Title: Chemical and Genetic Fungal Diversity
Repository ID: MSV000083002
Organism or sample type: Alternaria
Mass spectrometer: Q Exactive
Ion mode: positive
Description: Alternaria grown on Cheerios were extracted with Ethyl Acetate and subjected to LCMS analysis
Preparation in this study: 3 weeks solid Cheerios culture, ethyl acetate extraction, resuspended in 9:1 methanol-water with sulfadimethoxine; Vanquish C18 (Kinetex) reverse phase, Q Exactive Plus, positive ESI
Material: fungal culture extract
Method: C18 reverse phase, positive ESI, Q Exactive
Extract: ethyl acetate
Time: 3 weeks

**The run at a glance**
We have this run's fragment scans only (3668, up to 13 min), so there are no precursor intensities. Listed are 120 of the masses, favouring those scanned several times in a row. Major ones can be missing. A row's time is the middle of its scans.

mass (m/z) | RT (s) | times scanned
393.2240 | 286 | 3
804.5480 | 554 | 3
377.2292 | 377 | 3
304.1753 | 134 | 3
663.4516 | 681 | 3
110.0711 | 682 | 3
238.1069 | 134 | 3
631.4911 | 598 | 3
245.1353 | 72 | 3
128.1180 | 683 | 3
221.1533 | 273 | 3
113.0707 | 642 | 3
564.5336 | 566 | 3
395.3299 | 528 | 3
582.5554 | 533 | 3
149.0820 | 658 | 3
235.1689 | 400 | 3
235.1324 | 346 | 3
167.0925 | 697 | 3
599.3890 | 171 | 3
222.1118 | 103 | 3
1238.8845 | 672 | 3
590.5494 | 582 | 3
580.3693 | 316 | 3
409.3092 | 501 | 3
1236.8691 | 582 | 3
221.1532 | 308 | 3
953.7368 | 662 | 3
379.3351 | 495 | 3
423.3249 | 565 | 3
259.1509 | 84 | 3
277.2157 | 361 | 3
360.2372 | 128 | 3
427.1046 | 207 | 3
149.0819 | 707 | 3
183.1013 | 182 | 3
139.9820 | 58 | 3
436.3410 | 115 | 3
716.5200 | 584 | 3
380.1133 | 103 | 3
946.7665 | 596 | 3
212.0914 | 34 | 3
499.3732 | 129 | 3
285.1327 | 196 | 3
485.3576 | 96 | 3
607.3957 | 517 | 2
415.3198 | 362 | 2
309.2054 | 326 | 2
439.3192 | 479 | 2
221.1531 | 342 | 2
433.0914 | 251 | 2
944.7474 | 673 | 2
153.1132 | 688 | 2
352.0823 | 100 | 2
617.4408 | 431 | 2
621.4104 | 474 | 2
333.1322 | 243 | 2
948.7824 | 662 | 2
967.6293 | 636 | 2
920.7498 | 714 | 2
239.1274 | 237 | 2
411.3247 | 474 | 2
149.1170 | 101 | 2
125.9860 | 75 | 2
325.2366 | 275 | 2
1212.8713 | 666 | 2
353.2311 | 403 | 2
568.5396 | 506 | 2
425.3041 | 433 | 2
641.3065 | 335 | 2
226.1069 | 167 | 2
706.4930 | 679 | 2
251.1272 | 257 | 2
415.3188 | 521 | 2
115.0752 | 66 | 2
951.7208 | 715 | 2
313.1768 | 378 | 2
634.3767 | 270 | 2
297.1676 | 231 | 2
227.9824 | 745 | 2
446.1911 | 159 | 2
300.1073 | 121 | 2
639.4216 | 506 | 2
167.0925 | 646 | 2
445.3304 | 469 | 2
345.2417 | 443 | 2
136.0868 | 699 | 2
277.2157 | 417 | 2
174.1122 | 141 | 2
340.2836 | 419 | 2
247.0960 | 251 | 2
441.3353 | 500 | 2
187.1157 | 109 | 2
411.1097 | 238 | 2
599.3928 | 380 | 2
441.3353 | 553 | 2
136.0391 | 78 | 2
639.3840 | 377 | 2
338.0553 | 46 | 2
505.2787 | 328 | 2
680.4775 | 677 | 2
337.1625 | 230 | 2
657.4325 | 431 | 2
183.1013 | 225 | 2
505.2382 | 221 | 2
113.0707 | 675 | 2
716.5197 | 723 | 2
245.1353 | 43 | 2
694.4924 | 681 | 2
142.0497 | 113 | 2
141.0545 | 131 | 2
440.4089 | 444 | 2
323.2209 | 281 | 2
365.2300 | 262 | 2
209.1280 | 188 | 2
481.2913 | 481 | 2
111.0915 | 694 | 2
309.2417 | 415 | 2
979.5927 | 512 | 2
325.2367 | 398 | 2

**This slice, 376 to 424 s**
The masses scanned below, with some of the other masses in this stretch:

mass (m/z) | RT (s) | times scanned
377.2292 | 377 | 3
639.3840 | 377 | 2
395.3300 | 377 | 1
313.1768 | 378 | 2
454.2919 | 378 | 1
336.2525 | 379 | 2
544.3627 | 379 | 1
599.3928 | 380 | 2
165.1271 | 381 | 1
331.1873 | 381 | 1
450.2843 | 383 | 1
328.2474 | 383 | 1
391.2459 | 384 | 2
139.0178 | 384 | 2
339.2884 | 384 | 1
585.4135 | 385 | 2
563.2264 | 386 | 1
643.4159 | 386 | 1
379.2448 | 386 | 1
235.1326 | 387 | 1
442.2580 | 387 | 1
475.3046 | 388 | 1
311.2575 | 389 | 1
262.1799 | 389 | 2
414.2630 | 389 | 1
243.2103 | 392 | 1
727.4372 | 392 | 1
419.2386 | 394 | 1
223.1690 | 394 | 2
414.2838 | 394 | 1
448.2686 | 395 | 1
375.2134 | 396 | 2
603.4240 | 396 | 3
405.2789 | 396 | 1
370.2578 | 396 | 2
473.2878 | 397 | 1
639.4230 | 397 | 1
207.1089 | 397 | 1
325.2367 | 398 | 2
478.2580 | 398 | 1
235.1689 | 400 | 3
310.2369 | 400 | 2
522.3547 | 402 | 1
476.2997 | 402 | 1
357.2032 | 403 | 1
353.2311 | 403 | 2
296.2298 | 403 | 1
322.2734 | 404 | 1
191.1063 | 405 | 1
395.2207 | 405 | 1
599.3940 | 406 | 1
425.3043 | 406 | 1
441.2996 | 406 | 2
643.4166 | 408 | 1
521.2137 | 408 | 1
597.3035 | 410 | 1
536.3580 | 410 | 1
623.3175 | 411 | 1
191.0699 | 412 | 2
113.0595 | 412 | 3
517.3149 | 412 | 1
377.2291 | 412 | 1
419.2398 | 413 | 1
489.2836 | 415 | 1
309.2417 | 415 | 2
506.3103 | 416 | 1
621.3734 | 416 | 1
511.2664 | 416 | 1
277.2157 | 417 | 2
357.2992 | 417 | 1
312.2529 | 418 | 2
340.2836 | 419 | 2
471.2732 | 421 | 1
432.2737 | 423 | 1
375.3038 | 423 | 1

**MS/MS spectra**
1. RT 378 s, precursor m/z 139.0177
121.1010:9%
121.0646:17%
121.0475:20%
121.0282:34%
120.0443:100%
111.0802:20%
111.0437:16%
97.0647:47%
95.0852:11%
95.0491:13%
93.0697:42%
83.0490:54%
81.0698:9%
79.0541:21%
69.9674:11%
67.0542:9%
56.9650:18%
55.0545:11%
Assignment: Probably not a sample metabolite as such: calcium adduct ion, CaC4H7N2O+. This scan alone may not settle the call.

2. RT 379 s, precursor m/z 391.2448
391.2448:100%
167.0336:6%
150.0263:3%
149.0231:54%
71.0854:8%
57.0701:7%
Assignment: Ion C21H36NaO5+, likely [M+Na]+ of C21H36O5; structure open. This scan alone may not settle the call.
Peaks:
391.2448 C21H36NaO5+ (precursor)
167.0336 C8H7O4+
149.0231 C8H5O3+
71.0854 C5H11+
57.0701 C4H9+

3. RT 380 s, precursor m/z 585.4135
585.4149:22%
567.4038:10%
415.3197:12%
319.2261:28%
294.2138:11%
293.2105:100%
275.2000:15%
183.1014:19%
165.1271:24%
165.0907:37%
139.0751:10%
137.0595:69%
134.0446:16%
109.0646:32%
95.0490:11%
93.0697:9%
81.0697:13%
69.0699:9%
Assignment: The ion is C36H57O6+.
Peaks:
585.4149 C36H57O6+ (precursor)
567.4038 C36H55O5+ loss of H2O
415.3197 C27H43O3+
319.2261 C20H31O3+
293.2105 C18H29O3+
275.2000 C18H27O2+
183.1014 C10H15O3+
165.1271 C11H17O+
165.0907 C10H13O2+
139.0751 C8H11O2+
137.0595 C8H9O2+
109.0646 C7H9O+
95.0490 C6H7O+
93.0697 C7H9+
81.0697 C6H9+
69.0699 C5H9+

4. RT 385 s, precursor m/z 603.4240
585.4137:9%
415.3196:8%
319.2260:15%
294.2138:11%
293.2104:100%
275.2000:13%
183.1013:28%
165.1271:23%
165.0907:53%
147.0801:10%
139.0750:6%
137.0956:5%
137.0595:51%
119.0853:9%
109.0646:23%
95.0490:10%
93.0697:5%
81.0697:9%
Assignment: Ion formula probably C36H59O7+.
Peaks:
585.4137 C36H57O6+ loss of H2O
415.3196 C27H43O3+
319.2260 C20H31O3+
293.2104 C18H29O3+
275.2000 C18H27O2+
183.1013 C10H15O3+
165.1271 C11H17O+
165.0907 C10H13O2+
147.0801 C10H11O+
139.0750 C8H11O2+
137.0956 C9H13O+
137.0595 C8H9O2+
119.0853 C9H11+
109.0646 C7H9O+
95.0490 C6H7O+
93.0697 C7H9+
81.0697 C6H9+

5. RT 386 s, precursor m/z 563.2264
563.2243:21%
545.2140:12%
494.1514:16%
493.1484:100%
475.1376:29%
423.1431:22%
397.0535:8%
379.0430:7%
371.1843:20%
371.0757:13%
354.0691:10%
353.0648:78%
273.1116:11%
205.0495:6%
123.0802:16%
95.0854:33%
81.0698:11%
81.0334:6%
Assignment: Ion formula probably C32H35O9+.
Peaks:
563.2243 C32H35O9+ (precursor)
493.1484 C27H25O9+ loss of C5H10
475.1376 C27H23O8+ loss of C5H12O
423.1431 C24H23O7+
397.0535 C20H13O9+
379.0430 C20H11O8+
371.1843 C22H27O5+
371.0757 C19H15O8+
353.0648 C19H13O7+
273.1116 C16H17O4+
205.0495 C11H9O4+
123.0802 C8H11O+
95.0854 C7H11+
81.0698 C6H9+
81.0334 C5H5O+

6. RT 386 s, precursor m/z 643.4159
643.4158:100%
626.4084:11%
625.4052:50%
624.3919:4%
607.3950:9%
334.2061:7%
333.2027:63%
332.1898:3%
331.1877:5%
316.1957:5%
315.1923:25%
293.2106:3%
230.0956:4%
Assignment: The ion is C36H60NaO8+.
Peaks:
643.4158 C36H60NaO8+ (precursor)
625.4052 C36H58NaO7+ loss of H2O
333.2027 C18H30NaO4+
331.1877 C18H28NaO4+
315.1923 C18H28NaO3+
293.2106 C18H29O3+

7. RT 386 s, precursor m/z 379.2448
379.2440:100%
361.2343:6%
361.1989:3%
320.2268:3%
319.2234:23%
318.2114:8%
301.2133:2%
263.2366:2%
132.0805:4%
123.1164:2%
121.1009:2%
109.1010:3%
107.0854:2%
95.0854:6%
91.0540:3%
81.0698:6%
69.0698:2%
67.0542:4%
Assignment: Ion C20H36NaO5+, likely [M+Na]+ of C20H36O5; structure open.
Peaks:
379.2440 C20H36NaO5+ (precursor)
361.2343 C20H34NaO4+ loss of H2O
319.2234 C18H32NaO3+ loss of C2H4O2
301.2133 C18H30NaO2+ loss of C2H6O3
263.2366 C18H31O+
123.1164 C9H15+
109.1010 C8H13+
107.0854 C8H11+
95.0854 C7H11+
91.0540 C7H7+
81.0698 C6H9+
69.0698 C5H9+
67.0542 C5H7+

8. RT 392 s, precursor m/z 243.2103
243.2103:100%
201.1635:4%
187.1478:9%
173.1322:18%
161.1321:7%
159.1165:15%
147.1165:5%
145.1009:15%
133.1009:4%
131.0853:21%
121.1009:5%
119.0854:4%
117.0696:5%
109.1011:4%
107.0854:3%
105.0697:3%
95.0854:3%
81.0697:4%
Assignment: The ion is C18H27+.
Peaks:
243.2103 C18H27+ (precursor)
201.1635 C15H21+ loss of C3H6
187.1478 C14H19+ loss of C4H8
173.1322 C13H17+ loss of C5H10
161.1321 C12H17+ loss of C6H10
159.1165 C12H15+ loss of C6H12
147.1165 C11H15+ loss of C7H12
145.1009 C11H13+ loss of C7H14
133.1009 C10H13+
131.0853 C10H11+
119.0854 C9H11+
117.0696 C9H9+
109.1011 C8H13+
107.0854 C8H11+
105.0697 C8H9+
95.0854 C7H11+
81.0697 C6H9+

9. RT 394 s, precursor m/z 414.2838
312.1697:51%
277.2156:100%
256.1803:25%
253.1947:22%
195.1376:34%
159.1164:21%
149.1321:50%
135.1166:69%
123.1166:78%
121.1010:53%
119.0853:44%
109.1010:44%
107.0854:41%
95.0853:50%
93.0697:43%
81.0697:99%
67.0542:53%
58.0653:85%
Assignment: Ion formula probably C22H40NO6+.
Peaks:
277.2156 C18H29O2+
253.1947 C19H25+
195.1376 C12H19O2+
159.1164 C12H15+
149.1321 C11H17+
135.1166 C10H15+
123.1166 C9H15+
119.0853 C9H11+
109.1010 C8H13+
107.0854 C8H11+
95.0853 C7H11+
93.0697 C7H9+
81.0697 C6H9+
67.0542 C5H7+
58.0653 C3H8N+

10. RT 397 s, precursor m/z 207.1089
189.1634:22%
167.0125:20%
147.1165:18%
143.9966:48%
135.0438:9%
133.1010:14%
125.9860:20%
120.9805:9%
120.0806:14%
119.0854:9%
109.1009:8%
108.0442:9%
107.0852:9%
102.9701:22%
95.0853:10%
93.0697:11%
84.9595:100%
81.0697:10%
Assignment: Small ions: 147.1165 C11H15+, 133.1010 C10H13+, 109.1009 C8H13+, 107.0852 C8H11+, 95.0853 C7H11+, 93.0697 C7H9+, 81.0697 C6H9+.

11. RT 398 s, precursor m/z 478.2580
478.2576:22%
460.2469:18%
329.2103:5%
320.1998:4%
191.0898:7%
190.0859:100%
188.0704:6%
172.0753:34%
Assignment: Ion formula probably C29H36NO5+.
Peaks:
478.2576 C29H36NO5+ (precursor)
460.2469 C29H34NO4+ loss of H2O
329.2103 C21H29O3+
320.1998 C22H26NO+
190.0859 C11H12NO2+
188.0704 C11H10NO2+
172.0753 C11H10NO+

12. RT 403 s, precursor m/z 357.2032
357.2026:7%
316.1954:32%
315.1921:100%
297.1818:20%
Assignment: Ion C20H30NaO4+, likely [M+Na]+ of C20H30O4; structure open.
Peaks:
357.2026 C20H30NaO4+ (precursor)
315.1921 C18H28NaO3+ loss of C2H2O
297.1818 C18H26NaO2+ loss of C2H4O2

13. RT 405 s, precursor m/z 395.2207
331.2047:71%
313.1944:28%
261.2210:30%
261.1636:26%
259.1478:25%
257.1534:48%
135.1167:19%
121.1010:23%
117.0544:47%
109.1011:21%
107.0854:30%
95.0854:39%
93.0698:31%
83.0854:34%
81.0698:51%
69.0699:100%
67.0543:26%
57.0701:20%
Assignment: Ion formula probably C25H31O4+.
Peaks:
331.2047 C24H27O+ loss of CH2O2 + H2O
313.1944 C24H25+
261.1636 C20H21+
259.1478 C20H19+
257.1534 C17H21O2+
135.1167 C10H15+
117.0544 C5H9O3+
109.1011 C8H13+
107.0854 C8H11+
95.0854 C7H11+
93.0698 C7H9+
83.0854 C6H11+
81.0698 C6H9+
69.0699 C5H9+
67.0543 C5H7+
57.0701 C4H9+

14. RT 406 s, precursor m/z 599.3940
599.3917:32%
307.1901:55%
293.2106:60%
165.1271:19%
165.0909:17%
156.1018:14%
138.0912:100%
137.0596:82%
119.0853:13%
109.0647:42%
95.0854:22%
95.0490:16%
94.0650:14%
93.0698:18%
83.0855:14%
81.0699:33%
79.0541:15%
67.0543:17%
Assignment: The ion is C36H55O7+.
Peaks:
599.3917 C36H55O7+ (precursor)
307.1901 C18H27O4+
293.2106 C18H29O3+
165.1271 C11H17O+
165.0909 C10H13O2+
137.0596 C8H9O2+
119.0853 C9H11+
109.0647 C7H9O+
95.0854 C7H11+
95.0490 C6H7O+
93.0698 C7H9+
83.0855 C6H11+
81.0699 C6H9+
79.0541 C6H7+
67.0543 C5H7+

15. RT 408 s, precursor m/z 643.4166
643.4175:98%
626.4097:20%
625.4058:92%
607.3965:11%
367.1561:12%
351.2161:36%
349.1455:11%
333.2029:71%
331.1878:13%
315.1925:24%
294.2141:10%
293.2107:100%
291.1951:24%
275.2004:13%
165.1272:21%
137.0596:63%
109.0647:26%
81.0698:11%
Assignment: The ion is C36H60NaO8+.
Peaks:
643.4175 C36H60NaO8+ (precursor)
625.4058 C36H58NaO7+ loss of H2O
351.2161 C20H31O5+
333.2029 C18H30NaO4+
331.1878 C18H28NaO4+
315.1925 C18H28NaO3+
293.2107 C18H29O3+
291.1951 C18H27O3+
275.2004 C18H27O2+
165.1272 C11H17O+
137.0596 C8H9O2+
109.0647 C7H9O+
81.0698 C6H9+

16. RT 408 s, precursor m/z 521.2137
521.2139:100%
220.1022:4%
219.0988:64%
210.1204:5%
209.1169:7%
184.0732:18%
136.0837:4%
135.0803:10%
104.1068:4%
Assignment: Small ions: 135.0803 C9H11O+, 104.1068 C5H14NO+.

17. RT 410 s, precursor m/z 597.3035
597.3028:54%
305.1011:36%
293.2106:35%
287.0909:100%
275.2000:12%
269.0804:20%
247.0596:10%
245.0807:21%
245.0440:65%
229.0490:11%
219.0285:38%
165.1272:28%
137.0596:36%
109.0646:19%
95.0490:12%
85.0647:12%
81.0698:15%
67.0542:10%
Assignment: The ion is C34H45O9+. This scan alone may not settle the call.
Peaks:
597.3028 C34H45O9+ (precursor)
305.1011 C16H17O6+
293.2106 C18H29O3+
287.0909 C16H15O5+
275.2000 C18H27O2+
269.0804 C16H13O4+
247.0596 C13H11O5+
245.0807 C14H13O4+
245.0440 C13H9O5+
229.0490 C13H9O4+
219.0285 C11H7O5+
165.1272 C11H17O+
137.0596 C8H9O2+
109.0646 C7H9O+
95.0490 C6H7O+
85.0647 C5H9O+
81.0698 C6H9+
67.0542 C5H7+

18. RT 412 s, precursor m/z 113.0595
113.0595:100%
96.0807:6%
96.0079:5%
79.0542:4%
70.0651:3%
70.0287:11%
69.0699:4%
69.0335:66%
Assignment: Tentatively (Hydroxyethyl)methacrylate, C=C(C)C(=O)OCCO (C6H10O3, [M+H-H2O]+).
Peaks:
113.0595 C6H9O2+ (precursor)
69.0699 C5H9+ loss of CO2
69.0335 C4H5O+ loss of C2H4O
Ranked candidates for C6H10O3 [M+H-H2O]+:
(Hydroxyethyl)methacrylate, C=C(C)C(=O)OCCO (67%)
other (33%)

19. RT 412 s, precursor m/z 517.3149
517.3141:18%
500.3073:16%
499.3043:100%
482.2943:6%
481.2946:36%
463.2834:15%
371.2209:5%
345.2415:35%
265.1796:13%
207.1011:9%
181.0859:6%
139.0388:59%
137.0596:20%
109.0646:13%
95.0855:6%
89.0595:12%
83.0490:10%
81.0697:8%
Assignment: The ion is C30H45O7+.
Peaks:
517.3141 C30H45O7+ (precursor)
499.3043 C30H43O6+ loss of H2O
481.2946 C30H41O5+ loss of 2 H2O
463.2834 C30H39O4+ loss of 3 H2O
371.2209 C23H31O4+
345.2415 C22H33O3+
265.1796 C16H25O3+
207.1011 C12H15O3+
181.0859 C10H13O3+
139.0388 C7H7O3+
137.0596 C8H9O2+
109.0646 C7H9O+
95.0855 C7H11+
83.0490 C5H7O+
81.0697 C6H9+

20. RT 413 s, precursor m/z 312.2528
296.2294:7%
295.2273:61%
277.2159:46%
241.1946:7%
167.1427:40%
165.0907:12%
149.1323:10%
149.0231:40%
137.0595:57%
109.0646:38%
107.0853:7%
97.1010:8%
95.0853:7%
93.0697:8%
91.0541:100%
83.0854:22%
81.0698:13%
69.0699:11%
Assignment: Ion C18H34NO3+, likely [M+NH4]+ of C18H30O3; structure open.
Peaks:
277.2159 C18H29O2+ loss of H2O + NH3
241.1946 C18H25+
167.1427 C11H19O+
165.0907 C10H13O2+
149.1323 C11H17+
137.0595 C8H9O2+
109.0646 C7H9O+
107.0853 C8H11+
97.1010 C7H13+
95.0853 C7H11+
93.0697 C7H9+
91.0541 C7H7+
83.0854 C6H11+
81.0698 C6H9+
69.0699 C5H9+

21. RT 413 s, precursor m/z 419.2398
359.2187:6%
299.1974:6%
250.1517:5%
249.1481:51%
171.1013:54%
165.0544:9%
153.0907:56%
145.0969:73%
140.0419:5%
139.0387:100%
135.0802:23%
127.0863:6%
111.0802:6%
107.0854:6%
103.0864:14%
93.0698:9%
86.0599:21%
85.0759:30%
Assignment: Ion formula probably C22H36NaO6+. This ion alone may not settle the call.
Peaks:
359.2187 C20H32NaO4+ loss of C2H4O2
299.1974 C18H28NaO2+
249.1481 C15H21O3+
171.1013 C9H15O3+
165.0544 C9H9O3+
153.0907 C9H13O2+
139.0387 C7H7O3+
135.0802 C9H11O+
111.0802 C7H11O+
107.0854 C8H11+
93.0698 C7H9+

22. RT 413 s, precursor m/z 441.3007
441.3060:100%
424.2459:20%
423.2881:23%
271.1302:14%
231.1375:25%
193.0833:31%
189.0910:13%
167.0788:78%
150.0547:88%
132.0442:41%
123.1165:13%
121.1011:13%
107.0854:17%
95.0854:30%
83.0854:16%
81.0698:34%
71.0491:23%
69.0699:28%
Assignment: Small ions: 123.1165 C9H15+, 107.0854 C8H11+, 95.0854 C7H11+, 83.0854 C6H11+, 81.0698 C6H9+, 71.0491 C4H7O+, 69.0699 C5H9+.

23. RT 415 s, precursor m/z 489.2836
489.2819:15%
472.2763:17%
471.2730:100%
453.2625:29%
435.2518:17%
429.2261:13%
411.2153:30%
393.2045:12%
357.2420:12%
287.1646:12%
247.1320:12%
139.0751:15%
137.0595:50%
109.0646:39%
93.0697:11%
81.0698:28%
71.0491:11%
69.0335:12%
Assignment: The ion is C28H41O7+.
Peaks:
489.2819 C28H41O7+ (precursor)
471.2730 C28H39O6+ loss of H2O
453.2625 C28H37O5+ loss of 2 H2O
435.2518 C28H35O4+ loss of 3 H2O
429.2261 C25H33O6+ loss of C3H8O
411.2153 C25H31O5+
393.2045 C25H29O4+
357.2420 C23H33O3+
287.1646 C18H23O3+
247.1320 C15H19O3+
139.0751 C8H11O2+
137.0595 C8H9O2+
109.0646 C7H9O+
93.0697 C7H9+
81.0698 C6H9+
71.0491 C4H7O+
69.0335 C4H5O+

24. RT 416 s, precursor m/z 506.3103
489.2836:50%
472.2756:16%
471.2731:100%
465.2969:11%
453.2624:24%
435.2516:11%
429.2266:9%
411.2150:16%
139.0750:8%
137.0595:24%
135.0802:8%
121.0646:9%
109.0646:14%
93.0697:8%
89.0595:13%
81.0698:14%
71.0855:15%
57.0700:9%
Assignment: Ion C28H44NO7+, likely [M+NH4]+ of C28H40O7; structure open.
Peaks:
489.2836 C28H41O7+ loss of NH3
471.2731 C28H39O6+ loss of H2O + NH3
453.2624 C28H37O5+ loss of 2 H2O + NH3
435.2516 C28H35O4+
429.2266 C25H33O6+
411.2150 C25H31O5+
139.0750 C8H11O2+
137.0595 C8H9O2+
135.0802 C9H11O+
121.0646 C8H9O+
109.0646 C7H9O+
93.0697 C7H9+
81.0698 C6H9+
71.0855 C5H11+
57.0700 C4H9+
Ranked candidates for C28H40O7 [M+NH4]+:
Cochlioquinone e, CCC(C)C(=O)C(C)C1=CC(=O)C2=C(OC3(C)CCC4OC(C(C)(C)O)CC(O)C4(C)C3C2)C1=O (5%)
Spiroterreusnoid C, C=C1CC2C3(C)CCC4(OC(C)C(C)O4)C(C)(C)C3C(=O)C(O)C2(C)C2C(=O)OC(C)C(=O)C12C (5%)
Viscosalactone B, CC1=C(CO)C(=O)OC(C(C)C2CCC3C4CC5OC56C(O)C(O)CC(=O)C6(C)C4CCC23C)C1 (4%)
Cochlioquinone c, CCC(C)C(=O)C(C)C1=CC(=O)C2=C(OC3(C)CCC4OC(C(C)(C)O)CCC4(C)C3C2O)C1=O (4%)
other (82%)

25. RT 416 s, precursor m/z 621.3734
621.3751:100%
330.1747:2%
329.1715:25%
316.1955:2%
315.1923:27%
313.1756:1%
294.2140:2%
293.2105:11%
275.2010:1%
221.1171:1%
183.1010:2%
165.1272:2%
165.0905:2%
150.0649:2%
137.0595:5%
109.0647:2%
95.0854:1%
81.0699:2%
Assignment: Small ions: 165.1272 C11H17O+, 137.0595 C8H9O2+, 109.0647 C7H9O+, 95.0854 C7H11+, 81.0699 C6H9+.

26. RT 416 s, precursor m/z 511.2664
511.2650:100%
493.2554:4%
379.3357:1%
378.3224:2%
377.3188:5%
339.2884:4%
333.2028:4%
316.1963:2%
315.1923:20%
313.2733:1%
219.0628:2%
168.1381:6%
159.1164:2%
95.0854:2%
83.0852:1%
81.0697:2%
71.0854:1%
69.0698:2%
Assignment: Comes out with scan 24, and together they fit one molecule, C28H40O7, as [M+NH4]+ there and [M+Na]+ here. Going by this scan only: Candidate ion formulas, none certain: C26H43N2O4S2+ 0.09. Losses from the precursor: H2O to 493.2554. Small ions: 168.1381 C10H18NO+, 159.1164 C12H15+, 95.0854 C7H11+, 83.0852 C6H11+, 81.0697 C6H9+, 71.0854 C5H11+, 69.0698 C5H9+.

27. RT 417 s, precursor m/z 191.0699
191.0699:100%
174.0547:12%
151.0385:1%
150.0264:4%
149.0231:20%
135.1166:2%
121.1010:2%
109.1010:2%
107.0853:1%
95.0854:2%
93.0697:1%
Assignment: Ion formula probably C11H11O3+. This scan alone may not settle the call.
Peaks:
191.0699 C11H11O3+ (precursor)
151.0385 C8H7O3+ loss of C3H4
149.0231 C8H5O3+ loss of C3H6
107.0853 C8H11+ loss of C3O3
93.0697 C7H9+ loss of C4H2O3
Ranked candidates for C11H12O4 [M+H-H2O]+:
2-propoxycarbonylbenzoic acid, CCCOC(=O)c1ccccc1C(=O)O (36%)
other (64%)

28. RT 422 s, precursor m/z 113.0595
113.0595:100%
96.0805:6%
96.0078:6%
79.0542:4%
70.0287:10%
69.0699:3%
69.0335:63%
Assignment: Tentatively (Hydroxyethyl)methacrylate, C=C(C)C(=O)OCCO (C6H10O3, [M+H-H2O]+).
Peaks:
113.0595 C6H9O2+ (precursor)
69.0699 C5H9+ loss of CO2
69.0335 C4H5O+ loss of C2H4O
Ranked candidates for C6H10O3 [M+H-H2O]+:
(Hydroxyethyl)methacrylate, C=C(C)C(=O)OCCO (67%)
other (33%)

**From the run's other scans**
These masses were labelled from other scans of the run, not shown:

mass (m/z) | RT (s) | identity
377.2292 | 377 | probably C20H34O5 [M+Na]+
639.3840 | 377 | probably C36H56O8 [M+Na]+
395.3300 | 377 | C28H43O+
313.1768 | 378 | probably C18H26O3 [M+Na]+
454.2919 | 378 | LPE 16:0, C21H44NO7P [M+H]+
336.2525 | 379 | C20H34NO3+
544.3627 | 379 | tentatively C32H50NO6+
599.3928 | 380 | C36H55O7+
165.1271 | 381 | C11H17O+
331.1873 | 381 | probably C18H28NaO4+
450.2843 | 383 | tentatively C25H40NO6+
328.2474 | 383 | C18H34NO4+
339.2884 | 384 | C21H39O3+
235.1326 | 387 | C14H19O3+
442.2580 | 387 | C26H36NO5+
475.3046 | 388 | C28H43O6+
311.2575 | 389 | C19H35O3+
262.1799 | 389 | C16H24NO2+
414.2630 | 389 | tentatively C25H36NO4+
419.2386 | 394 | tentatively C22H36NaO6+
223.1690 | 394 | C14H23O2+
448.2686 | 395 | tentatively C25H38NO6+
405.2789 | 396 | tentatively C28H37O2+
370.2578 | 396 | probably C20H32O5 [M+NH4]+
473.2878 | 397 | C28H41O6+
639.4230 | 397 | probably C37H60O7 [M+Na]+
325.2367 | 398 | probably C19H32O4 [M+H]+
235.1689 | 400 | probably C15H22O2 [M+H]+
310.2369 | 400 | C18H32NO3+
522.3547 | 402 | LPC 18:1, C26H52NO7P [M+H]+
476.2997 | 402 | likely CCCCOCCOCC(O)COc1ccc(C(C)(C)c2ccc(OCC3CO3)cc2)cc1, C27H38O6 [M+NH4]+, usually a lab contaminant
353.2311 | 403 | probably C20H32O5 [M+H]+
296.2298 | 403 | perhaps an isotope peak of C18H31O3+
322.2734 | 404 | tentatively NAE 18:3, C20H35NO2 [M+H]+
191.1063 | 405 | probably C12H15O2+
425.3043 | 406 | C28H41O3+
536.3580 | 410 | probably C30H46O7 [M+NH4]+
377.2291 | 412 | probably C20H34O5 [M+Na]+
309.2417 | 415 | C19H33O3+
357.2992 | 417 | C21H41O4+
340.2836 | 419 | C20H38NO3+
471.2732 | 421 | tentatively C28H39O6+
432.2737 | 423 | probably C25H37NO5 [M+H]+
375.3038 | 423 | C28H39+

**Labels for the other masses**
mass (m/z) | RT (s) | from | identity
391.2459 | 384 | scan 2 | probably C21H36O5 [M+Na]+
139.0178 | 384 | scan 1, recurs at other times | probably a calcium adduct ion (perhaps background, or a peak's tail)
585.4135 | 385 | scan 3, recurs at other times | C36H57O6+ (perhaps background, or a peak's tail)
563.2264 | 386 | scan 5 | tentatively C32H35O9+
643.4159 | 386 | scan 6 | C36H60NaO8+
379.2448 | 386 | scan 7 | probably C20H36O5 [M+Na]+
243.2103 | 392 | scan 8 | C18H27+
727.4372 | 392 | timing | probably [2M+Na]+ of the molecule that gives 370.2578 (C20H32O5)
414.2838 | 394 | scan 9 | tentatively C22H40NO6+
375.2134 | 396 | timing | probably [M+Na]+ of the molecule that gives 370.2578 (C20H32O5)
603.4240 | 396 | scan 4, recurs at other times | tentatively C36H59O7+ (perhaps background, or a peak's tail)
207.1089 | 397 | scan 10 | no label
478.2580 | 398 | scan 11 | tentatively C29H36NO5+
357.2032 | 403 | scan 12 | probably C20H30O4 [M+Na]+
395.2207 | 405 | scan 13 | tentatively C25H31O4+
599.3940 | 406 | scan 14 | C36H55O7+
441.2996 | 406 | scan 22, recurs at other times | no label (perhaps background, or a peak's tail)
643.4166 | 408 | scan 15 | C36H60NaO8+
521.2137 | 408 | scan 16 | no label
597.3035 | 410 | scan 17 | probably C34H45O9+
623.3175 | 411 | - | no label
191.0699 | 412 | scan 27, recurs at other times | tentatively C11H11O3+ (perhaps background, or a peak's tail)
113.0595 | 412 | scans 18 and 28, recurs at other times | tentatively (Hydroxyethyl)methacrylate, C6H10O3 [M+H-H2O]+, usually a lab contaminant (perhaps background, or a peak's tail)
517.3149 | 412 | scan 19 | C30H45O7+
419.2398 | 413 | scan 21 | tentatively C22H36NaO6+
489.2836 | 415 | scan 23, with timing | probably [M+H]+ of the molecule that gives 506.3103 (C28H40O7)
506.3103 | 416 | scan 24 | probably C28H40O7 [M+NH4]+
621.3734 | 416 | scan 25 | no label
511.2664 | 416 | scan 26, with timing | probably [M+Na]+ of the molecule that gives 506.3103 (C28H40O7)
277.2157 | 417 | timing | probably [M+H-H2O]+ of the molecule that gives 312.2529 (C18H30O3)
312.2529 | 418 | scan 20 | probably C18H30O3 [M+NH4]+

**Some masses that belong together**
- At 396 s, 3 masses probably come from one molecule, C20H32O5: 370.2578 [M+NH4]+, 375.2134 [M+Na]+ and 727.4372 [2M+Na]+.
- At 416 s, 3 masses probably come from one molecule, C28H40O7: 506.3103 [M+NH4]+, 489.2836 [M+H]+ and 511.2664 [M+Na]+.
- At 418 s, 2 masses probably come from one molecule, C18H30O3: 312.2529 [M+NH4]+ and 277.2157 [M+H-H2O]+.